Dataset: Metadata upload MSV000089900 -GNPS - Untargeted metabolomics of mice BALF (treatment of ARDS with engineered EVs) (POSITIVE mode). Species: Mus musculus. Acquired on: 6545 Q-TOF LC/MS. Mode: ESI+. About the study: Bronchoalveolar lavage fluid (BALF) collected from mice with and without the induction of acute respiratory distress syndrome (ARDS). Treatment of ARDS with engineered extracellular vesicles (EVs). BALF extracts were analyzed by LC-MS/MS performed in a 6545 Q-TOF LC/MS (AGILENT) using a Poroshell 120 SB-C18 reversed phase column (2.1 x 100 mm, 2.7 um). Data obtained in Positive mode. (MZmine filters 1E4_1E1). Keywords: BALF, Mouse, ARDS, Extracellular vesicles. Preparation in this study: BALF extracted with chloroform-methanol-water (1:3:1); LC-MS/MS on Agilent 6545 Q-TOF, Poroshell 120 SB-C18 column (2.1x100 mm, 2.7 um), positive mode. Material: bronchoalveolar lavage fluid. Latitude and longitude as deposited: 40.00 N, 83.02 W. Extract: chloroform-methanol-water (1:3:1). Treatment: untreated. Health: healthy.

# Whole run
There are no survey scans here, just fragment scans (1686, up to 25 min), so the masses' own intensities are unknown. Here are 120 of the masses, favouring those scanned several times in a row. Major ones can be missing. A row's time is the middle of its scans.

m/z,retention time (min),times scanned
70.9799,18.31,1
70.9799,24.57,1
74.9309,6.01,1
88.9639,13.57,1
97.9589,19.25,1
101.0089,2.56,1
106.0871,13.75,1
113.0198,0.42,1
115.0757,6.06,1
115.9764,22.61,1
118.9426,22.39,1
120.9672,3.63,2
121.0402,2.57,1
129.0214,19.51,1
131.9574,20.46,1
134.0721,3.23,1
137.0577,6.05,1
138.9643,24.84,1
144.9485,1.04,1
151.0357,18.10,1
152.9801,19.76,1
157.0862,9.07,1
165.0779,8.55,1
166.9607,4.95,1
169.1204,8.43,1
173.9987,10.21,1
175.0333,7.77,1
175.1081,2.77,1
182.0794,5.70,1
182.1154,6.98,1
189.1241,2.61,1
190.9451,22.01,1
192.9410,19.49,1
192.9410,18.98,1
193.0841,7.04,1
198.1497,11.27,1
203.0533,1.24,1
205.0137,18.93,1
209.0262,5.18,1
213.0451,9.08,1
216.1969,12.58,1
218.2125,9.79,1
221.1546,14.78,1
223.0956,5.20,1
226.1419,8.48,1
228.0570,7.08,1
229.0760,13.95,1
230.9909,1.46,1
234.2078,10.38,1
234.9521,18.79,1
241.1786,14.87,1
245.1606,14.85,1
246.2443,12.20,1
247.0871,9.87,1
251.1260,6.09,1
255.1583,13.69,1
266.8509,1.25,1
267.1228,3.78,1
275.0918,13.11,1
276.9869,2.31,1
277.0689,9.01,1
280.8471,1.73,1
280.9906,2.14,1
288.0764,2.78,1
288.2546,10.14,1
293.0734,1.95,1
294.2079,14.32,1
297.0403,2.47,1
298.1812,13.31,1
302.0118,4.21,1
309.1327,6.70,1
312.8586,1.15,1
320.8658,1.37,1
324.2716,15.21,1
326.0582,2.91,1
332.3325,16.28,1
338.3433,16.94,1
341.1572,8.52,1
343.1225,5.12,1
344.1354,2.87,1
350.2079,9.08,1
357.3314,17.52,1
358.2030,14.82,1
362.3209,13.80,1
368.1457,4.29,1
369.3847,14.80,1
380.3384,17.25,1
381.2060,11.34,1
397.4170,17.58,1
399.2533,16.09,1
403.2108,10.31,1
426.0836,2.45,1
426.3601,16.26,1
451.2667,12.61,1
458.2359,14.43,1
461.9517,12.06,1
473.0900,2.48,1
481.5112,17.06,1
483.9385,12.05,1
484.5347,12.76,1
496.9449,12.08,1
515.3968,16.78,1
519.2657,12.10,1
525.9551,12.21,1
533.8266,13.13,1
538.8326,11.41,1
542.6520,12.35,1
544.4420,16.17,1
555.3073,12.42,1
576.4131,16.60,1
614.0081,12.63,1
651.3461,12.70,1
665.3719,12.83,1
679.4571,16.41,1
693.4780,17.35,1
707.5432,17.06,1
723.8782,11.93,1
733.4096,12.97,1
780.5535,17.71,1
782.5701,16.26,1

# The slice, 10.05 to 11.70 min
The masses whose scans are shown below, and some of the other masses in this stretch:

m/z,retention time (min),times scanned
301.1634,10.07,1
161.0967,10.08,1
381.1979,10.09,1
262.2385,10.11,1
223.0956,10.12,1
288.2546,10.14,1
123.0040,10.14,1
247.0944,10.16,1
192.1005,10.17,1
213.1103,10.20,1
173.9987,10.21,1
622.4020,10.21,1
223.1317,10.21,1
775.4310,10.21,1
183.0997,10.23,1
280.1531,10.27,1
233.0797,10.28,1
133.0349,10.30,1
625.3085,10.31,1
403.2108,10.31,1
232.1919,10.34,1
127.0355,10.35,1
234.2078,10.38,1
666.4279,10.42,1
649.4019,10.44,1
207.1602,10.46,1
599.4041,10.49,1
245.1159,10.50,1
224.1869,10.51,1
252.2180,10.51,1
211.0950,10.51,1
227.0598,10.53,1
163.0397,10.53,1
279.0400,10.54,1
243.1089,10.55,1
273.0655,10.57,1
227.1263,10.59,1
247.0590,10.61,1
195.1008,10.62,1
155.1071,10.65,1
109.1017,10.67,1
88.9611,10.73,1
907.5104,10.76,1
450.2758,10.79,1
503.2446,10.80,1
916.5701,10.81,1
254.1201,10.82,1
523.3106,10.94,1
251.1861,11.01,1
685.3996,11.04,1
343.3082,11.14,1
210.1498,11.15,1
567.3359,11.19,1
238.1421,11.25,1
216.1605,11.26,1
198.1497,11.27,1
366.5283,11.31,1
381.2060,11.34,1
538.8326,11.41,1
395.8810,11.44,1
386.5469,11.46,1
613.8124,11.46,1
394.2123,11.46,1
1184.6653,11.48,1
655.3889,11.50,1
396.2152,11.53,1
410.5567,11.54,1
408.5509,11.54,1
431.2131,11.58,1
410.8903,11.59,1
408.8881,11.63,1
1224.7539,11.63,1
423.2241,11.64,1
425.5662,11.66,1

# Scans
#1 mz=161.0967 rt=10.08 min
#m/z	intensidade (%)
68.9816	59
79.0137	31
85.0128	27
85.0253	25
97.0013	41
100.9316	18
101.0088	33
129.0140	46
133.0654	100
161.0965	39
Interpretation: Ion formula probably C11H13O+. Much of the strong signal is not assigned to this ion.

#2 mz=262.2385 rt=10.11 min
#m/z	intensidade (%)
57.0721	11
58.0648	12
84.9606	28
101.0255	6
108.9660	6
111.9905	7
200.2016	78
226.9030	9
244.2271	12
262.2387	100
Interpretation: C14H32NO3+; most likely C14H31NO3 as [M+H]+. No structure assigned.
Assigned peaks:
58.0648 = C3H8N+
200.2016 = C12H26NO+ (C2H6O2 lost)
244.2271 = C14H30NO2+ (H2O lost)
262.2387 = precursor

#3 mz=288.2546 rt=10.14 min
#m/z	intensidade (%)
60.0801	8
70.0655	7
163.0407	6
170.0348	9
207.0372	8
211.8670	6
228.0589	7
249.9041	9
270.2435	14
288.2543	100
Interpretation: The ion is C16H34NO3+.

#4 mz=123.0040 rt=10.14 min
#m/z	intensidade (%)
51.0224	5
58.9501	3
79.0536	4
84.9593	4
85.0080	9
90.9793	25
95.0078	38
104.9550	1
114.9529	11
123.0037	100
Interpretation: Reads as inorganic or metal-containing ion. This scan alone may not settle the call.

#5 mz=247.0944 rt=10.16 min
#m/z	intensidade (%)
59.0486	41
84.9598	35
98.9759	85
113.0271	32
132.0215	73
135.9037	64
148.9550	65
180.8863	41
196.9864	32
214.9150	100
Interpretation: Formula: undetermined. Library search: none.

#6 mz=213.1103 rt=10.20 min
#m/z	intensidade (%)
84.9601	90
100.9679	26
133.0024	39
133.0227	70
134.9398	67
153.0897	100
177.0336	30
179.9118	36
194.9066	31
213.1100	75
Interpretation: Neutral losses: C2H4O2 to 153.0897. Formula: undetermined. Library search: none.

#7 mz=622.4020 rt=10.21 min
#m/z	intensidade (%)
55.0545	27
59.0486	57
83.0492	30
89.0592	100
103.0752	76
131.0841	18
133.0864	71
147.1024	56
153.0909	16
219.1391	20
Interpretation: [M+NH4]+ of C27H56O14, probably COCCOCCOCCOCCOCCOCCOCCOCCOCCOCCOCCOCCOCCO.
Assigned peaks:
55.0545 = C4H7+
59.0486 = C3H7O+
83.0492 = C5H7O+
89.0592 = C4H9O2+
103.0752 = C5H11O2+ from *CCOCCOC
133.0864 = C6H13O3+
147.1024 = C7H15O3+ from *CCOCCOCCOC
153.0909 = C9H13O2+
219.1391 = C14H19O2+
Candidates for C27H56O14 [M+NH4]+, with the chance of each:
71% COCCOCCOCCOCCOCCOCCOCCOCCOCCOCCOCCOCCOCCO
29% something else

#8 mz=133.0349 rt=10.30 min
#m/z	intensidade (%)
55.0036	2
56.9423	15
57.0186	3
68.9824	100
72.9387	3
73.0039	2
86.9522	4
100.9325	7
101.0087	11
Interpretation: Reads as magnesium adduct ion (MgC3H9O4+).

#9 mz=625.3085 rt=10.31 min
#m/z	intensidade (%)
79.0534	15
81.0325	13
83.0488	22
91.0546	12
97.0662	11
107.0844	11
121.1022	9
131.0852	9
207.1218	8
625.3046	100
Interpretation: Formula: undetermined. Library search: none.

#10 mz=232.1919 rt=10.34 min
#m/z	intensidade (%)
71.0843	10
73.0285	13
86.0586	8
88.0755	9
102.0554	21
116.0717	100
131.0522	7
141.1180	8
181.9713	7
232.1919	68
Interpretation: The ion is C12H26NO3+. Class: Carboxylic acids and derivatives.
Assigned peaks:
73.0285 = C3H5O2+ (C9H21NO lost)
88.0755 = C4H10NO+ (C8H16O2 lost)
102.0554 = C4H8NO2+ (C8H18O lost)
116.0717 = C5H10NO2+ (C7H16O lost)
232.1919 = precursor

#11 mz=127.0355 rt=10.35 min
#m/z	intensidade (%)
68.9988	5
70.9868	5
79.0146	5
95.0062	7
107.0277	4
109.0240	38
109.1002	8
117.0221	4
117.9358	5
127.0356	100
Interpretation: Reads as magnesium adduct ion (MgC3H7N2O2+). This scan alone may not settle the call.

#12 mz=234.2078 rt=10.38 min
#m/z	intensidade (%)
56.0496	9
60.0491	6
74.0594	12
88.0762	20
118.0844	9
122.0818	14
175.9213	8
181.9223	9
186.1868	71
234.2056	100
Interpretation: The ion is C12H28NO3+. This scan alone may not settle the call.

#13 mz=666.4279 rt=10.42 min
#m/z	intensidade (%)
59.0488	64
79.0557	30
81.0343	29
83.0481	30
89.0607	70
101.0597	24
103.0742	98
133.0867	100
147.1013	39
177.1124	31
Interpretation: Ion formula probably C29H64NO15+.

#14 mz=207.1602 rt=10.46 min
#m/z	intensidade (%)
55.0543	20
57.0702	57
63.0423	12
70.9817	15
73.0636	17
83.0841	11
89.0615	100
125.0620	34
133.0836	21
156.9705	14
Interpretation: The ion is C10H23O4+. Much of the strong signal is not assigned to this ion.

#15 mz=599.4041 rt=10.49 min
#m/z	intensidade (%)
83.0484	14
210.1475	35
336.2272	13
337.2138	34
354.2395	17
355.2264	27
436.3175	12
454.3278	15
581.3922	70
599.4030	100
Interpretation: C30H55N4O8+; most likely C30H54N4O8 as [M+H]+. No structure assigned. This scan alone may not settle the call.
Assigned peaks:
83.0484 = C5H7O+
210.1475 = C10H18N4O+•
337.2138 = C18H29N2O4+
354.2395 = C18H32N3O4+
436.3175 = C24H42N3O4+ (C6H13NO4 lost)
454.3278 = C24H44N3O5+ (C6H11NO3 lost)
581.3922 = C30H53N4O7+ (H2O lost)
599.4030 = precursor
Candidates for C30H54N4O8 [M+H]+, with the chance of each:
11% O=C(O)CCCCC(=O)NCCCCCCNC(=O)CCCCC(=O)NCCCCCCNC(=O)CCCCC(=O)O (in silico)
5% O=C(O)CCCCCNC(=O)CCCCCNC(=O)CCCCCNC(=O)CCCCCNC(=O)CCCCC(=O)O
3% O=C(O)CCCCCNC(=O)CCCCCNC(=O)CCCCC(=O)NCCCCCC(=O)NCCCCCC(=O)O
81% something else

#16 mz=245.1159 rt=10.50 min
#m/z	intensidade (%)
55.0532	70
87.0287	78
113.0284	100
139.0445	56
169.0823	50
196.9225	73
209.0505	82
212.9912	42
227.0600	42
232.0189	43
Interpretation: Ion formula probably C10H22KO4+. This ion alone may not settle the call. Much of the strong signal is not assigned to this ion.

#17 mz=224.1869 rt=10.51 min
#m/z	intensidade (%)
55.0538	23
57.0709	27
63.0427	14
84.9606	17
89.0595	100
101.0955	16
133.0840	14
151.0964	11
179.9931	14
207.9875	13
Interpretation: [M+NH4]+ of C10H22O4, probably Triethylene glycol monobutyl ether, CCCCOCCOCCOCCO. Class: Organooxygen compounds.
Assigned peaks:
55.0538 = C4H7+
57.0709 = C4H9+ from *CCCC
89.0595 = C4H9O2+ from *CCOCCO
101.0955 = C6H13O+ from *CCOCCCC
151.0964 = C6H15O4+ from *OCCOCCOCCO
Candidates for C10H22O4 [M+NH4]+, with the chance of each:
75% Triethylene glycol monobutyl ether, CCCCOCCOCCOCCO
25% something else

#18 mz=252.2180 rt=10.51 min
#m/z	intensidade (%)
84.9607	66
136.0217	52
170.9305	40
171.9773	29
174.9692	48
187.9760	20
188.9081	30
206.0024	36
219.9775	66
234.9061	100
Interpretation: Ion formula probably C12H30NO4+. This ion alone may not settle the call. Much of the strong signal is not assigned to this ion.

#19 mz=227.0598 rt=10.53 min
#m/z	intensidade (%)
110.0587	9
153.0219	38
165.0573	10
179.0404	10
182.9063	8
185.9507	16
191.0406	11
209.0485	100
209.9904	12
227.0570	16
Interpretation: Reads as calcium adduct ion (CaC9H15O4+).

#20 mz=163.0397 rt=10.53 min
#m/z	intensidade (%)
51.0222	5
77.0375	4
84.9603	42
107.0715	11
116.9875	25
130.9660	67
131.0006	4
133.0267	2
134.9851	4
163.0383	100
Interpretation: Reads as inorganic or metal-containing ion.

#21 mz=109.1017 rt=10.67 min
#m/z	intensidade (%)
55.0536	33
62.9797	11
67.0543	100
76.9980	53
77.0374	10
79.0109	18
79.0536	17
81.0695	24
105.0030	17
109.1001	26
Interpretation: The ion is C8H13+.
Assigned peaks:
55.0536 = C4H7+ (C4H6 lost)
67.0543 = C5H7+ (C3H6 lost)
79.0536 = C6H7+ (C2H6 lost)
81.0695 = C6H9+ (C2H4 lost)
109.1001 = precursor

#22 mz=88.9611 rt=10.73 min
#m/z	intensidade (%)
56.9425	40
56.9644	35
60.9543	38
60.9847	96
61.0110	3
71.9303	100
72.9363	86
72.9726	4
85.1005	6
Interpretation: Reads as inorganic or metal-containing ion.

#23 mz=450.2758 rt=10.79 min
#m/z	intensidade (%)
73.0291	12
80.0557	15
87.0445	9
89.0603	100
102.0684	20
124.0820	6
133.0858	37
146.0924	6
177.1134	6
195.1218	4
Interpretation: Formula: undetermined. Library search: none.

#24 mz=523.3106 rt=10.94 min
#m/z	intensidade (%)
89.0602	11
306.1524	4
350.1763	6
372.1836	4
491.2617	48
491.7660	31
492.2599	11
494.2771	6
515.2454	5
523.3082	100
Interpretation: Formula: undetermined. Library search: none.

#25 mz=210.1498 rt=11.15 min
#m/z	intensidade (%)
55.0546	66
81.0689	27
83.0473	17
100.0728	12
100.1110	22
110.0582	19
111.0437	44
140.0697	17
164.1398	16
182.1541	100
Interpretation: The ion is C12H20NO2+. This scan alone may not settle the call.
Assigned peaks:
55.0546 = C4H7+ (C8H13NO2 lost)
111.0437 = C6H7O2+ (C6H13N lost)
182.1541 = C11H20NO+ (CO lost)

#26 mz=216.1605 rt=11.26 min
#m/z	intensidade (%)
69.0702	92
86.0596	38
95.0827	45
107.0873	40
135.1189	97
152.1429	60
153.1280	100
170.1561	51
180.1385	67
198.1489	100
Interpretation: C11H22NO3+; most likely C11H21NO3 as [M+H]+. No structure assigned.
Assigned peaks:
69.0702 = C5H9+ (C6H13NO3 lost)
86.0596 = C4H8NO+ (C7H14O2 lost)
152.1429 = C10H18N+ (CH2O2 + H2O lost)
153.1280 = C10H17O+ (CH5NO2 lost)
180.1385 = C11H18NO+ (2 H2O lost)
198.1489 = C11H20NO2+ (H2O lost)
Candidates for C11H21NO3 [M+H]+, with the chance of each:
19% 11-amino-11-oxoundecanoic acid, NC(=O)CCCCCCCCCC(=O)O (in silico)
3% 11-amino-2-oxoundecanoic acid, NCCCCCCCCCC(=O)C(=O)O
78% something else

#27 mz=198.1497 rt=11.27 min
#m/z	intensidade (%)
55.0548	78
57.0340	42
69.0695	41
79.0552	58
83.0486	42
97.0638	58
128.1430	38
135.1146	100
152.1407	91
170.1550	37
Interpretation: Appears at about the same time as scan 26, and together they fit one molecule, C11H21NO3, as [M+H]+ there and [M+H-H2O]+ here. So this ion is probably C11H20NO2+.

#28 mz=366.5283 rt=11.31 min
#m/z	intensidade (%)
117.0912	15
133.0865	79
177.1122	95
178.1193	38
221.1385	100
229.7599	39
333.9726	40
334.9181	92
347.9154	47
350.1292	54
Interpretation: Formula: undetermined. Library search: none.

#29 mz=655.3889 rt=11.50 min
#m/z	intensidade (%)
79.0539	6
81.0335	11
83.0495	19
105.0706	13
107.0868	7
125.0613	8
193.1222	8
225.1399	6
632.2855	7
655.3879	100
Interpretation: Formula: undetermined. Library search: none.

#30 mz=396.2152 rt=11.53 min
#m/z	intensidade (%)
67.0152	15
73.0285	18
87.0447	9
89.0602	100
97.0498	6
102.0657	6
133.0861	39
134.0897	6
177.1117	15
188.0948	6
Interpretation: Formula: undetermined. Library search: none.

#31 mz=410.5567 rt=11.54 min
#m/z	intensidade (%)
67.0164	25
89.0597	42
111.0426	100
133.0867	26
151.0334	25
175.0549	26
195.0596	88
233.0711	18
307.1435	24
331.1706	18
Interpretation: Formula: undetermined. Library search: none.

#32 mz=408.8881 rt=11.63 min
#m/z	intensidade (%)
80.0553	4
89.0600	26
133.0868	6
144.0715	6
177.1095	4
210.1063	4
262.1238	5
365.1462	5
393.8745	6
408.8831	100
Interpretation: Formula: undetermined. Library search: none.

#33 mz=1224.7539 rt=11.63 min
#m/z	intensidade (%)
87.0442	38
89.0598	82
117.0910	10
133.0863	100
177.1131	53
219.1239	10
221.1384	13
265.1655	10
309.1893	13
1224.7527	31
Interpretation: C54H114NO28+; most likely C54H110O28 as [M+NH4]+. No structure assigned.
Assigned peaks:
87.0442 = C4H7O2+
89.0598 = C4H9O2+
117.0910 = C6H13O2+
133.0863 = C6H13O3+
177.1131 = C8H17O4+
219.1239 = C10H19O5+
221.1384 = C10H21O5+
265.1655 = C12H25O6+
1224.7527 = precursor

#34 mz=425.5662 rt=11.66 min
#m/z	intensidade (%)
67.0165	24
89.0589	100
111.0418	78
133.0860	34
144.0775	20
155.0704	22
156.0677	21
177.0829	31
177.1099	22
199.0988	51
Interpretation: Formula: undetermined. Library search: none.

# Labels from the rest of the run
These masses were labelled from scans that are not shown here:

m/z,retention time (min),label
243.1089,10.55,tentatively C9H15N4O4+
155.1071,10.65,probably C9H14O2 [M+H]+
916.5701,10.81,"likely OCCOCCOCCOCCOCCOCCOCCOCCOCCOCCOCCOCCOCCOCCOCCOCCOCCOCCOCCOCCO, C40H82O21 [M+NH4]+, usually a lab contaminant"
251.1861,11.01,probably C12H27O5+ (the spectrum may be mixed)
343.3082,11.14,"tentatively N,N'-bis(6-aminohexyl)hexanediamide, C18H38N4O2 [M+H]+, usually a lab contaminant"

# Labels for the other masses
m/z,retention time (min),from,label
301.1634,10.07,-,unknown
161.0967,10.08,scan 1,tentatively C11H13O+ (the spectrum may be mixed)
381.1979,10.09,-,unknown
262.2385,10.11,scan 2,probably C14H31NO3 [M+H]+
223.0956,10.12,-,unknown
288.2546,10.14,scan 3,probably C16H34NO3+
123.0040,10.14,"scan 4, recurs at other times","probably an inorganic or metal-containing ion (perhaps background, or a peak's tail)"
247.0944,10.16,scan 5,unknown
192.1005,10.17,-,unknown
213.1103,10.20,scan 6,unknown
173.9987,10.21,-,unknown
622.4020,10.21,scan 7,"likely COCCOCCOCCOCCOCCOCCOCCOCCOCCOCCOCCOCCOCCO, C27H56O14 [M+NH4]+, usually a lab contaminant"
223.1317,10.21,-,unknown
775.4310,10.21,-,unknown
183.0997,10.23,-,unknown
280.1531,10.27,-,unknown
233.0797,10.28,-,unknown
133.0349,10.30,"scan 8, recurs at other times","probably a magnesium adduct ion (perhaps background, or a peak's tail)"
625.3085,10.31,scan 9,unknown
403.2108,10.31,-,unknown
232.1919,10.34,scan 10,C12H26NO3+
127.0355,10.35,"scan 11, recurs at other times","probably a magnesium adduct ion (perhaps background, or a peak's tail)"
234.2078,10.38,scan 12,probably C12H28NO3+
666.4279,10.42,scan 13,tentatively C29H64NO15+
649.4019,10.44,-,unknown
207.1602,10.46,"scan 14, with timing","probably [M+H]+ of the molecule that gives 224.1869 (likely Triethylene glycol monobutyl ether), usually a lab contaminant"
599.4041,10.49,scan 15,probably C30H54N4O8 [M+H]+
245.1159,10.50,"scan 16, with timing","probably [M+K]+ of the molecule that gives 224.1869 (likely Triethylene glycol monobutyl ether), usually a lab contaminant"
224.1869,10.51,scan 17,"likely Triethylene glycol monobutyl ether, C10H22O4 [M+NH4]+, usually a lab contaminant"
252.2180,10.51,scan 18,tentatively C12H30NO4+ (the spectrum may be mixed)
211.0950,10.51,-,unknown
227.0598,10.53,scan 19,probably a calcium adduct ion
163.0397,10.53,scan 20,probably an inorganic or metal-containing ion
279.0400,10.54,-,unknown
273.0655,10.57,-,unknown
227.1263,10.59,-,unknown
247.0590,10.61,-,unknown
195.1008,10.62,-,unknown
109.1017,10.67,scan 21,C8H13+
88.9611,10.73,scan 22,probably an inorganic or metal-containing ion
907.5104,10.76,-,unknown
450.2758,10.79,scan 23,unknown
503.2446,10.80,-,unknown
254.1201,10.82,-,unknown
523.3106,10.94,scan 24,unknown
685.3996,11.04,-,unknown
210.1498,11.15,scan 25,probably C12H20NO2+
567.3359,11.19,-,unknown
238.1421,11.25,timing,probably [M+Na]+ of the molecule that gives 216.1605 (C11H21NO3)
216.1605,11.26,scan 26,probably C11H21NO3 [M+H]+
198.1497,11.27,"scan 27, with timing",probably [M+H-H2O]+ of the molecule that gives 216.1605 (C11H21NO3)
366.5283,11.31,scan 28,unknown
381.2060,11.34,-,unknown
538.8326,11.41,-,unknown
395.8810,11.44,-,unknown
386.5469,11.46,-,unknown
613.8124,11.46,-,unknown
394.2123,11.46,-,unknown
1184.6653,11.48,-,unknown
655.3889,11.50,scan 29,unknown
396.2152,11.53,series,"likely a PEG-type polymer or detergent, in a series with steps of C2H4O"
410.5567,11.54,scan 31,unknown
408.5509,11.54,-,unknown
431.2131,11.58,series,"likely a PEG-type polymer or detergent, in a series with steps of C2H4O"
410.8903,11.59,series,"likely a PEG-type polymer or detergent, in a series with steps of C2H4O"
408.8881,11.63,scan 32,unknown
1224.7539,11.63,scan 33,probably C54H110O28 [M+NH4]+
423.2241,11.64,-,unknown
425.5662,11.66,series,"likely a PEG-type polymer or detergent, in a series with steps of C2H4O"

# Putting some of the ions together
- At 10.51 min, 3 masses probably come from one molecule, likely Triethylene glycol monobutyl ether (C10H22O4), usually a lab contaminant: 224.1869 [M+NH4]+, 207.1602 [M+H]+ and 245.1159 [M+K]+.
- At 11.26 min, 3 masses probably come from one molecule, C11H21NO3: 216.1605 [M+H]+, 238.1421 [M+Na]+ and 198.1497 [M+H-H2O]+.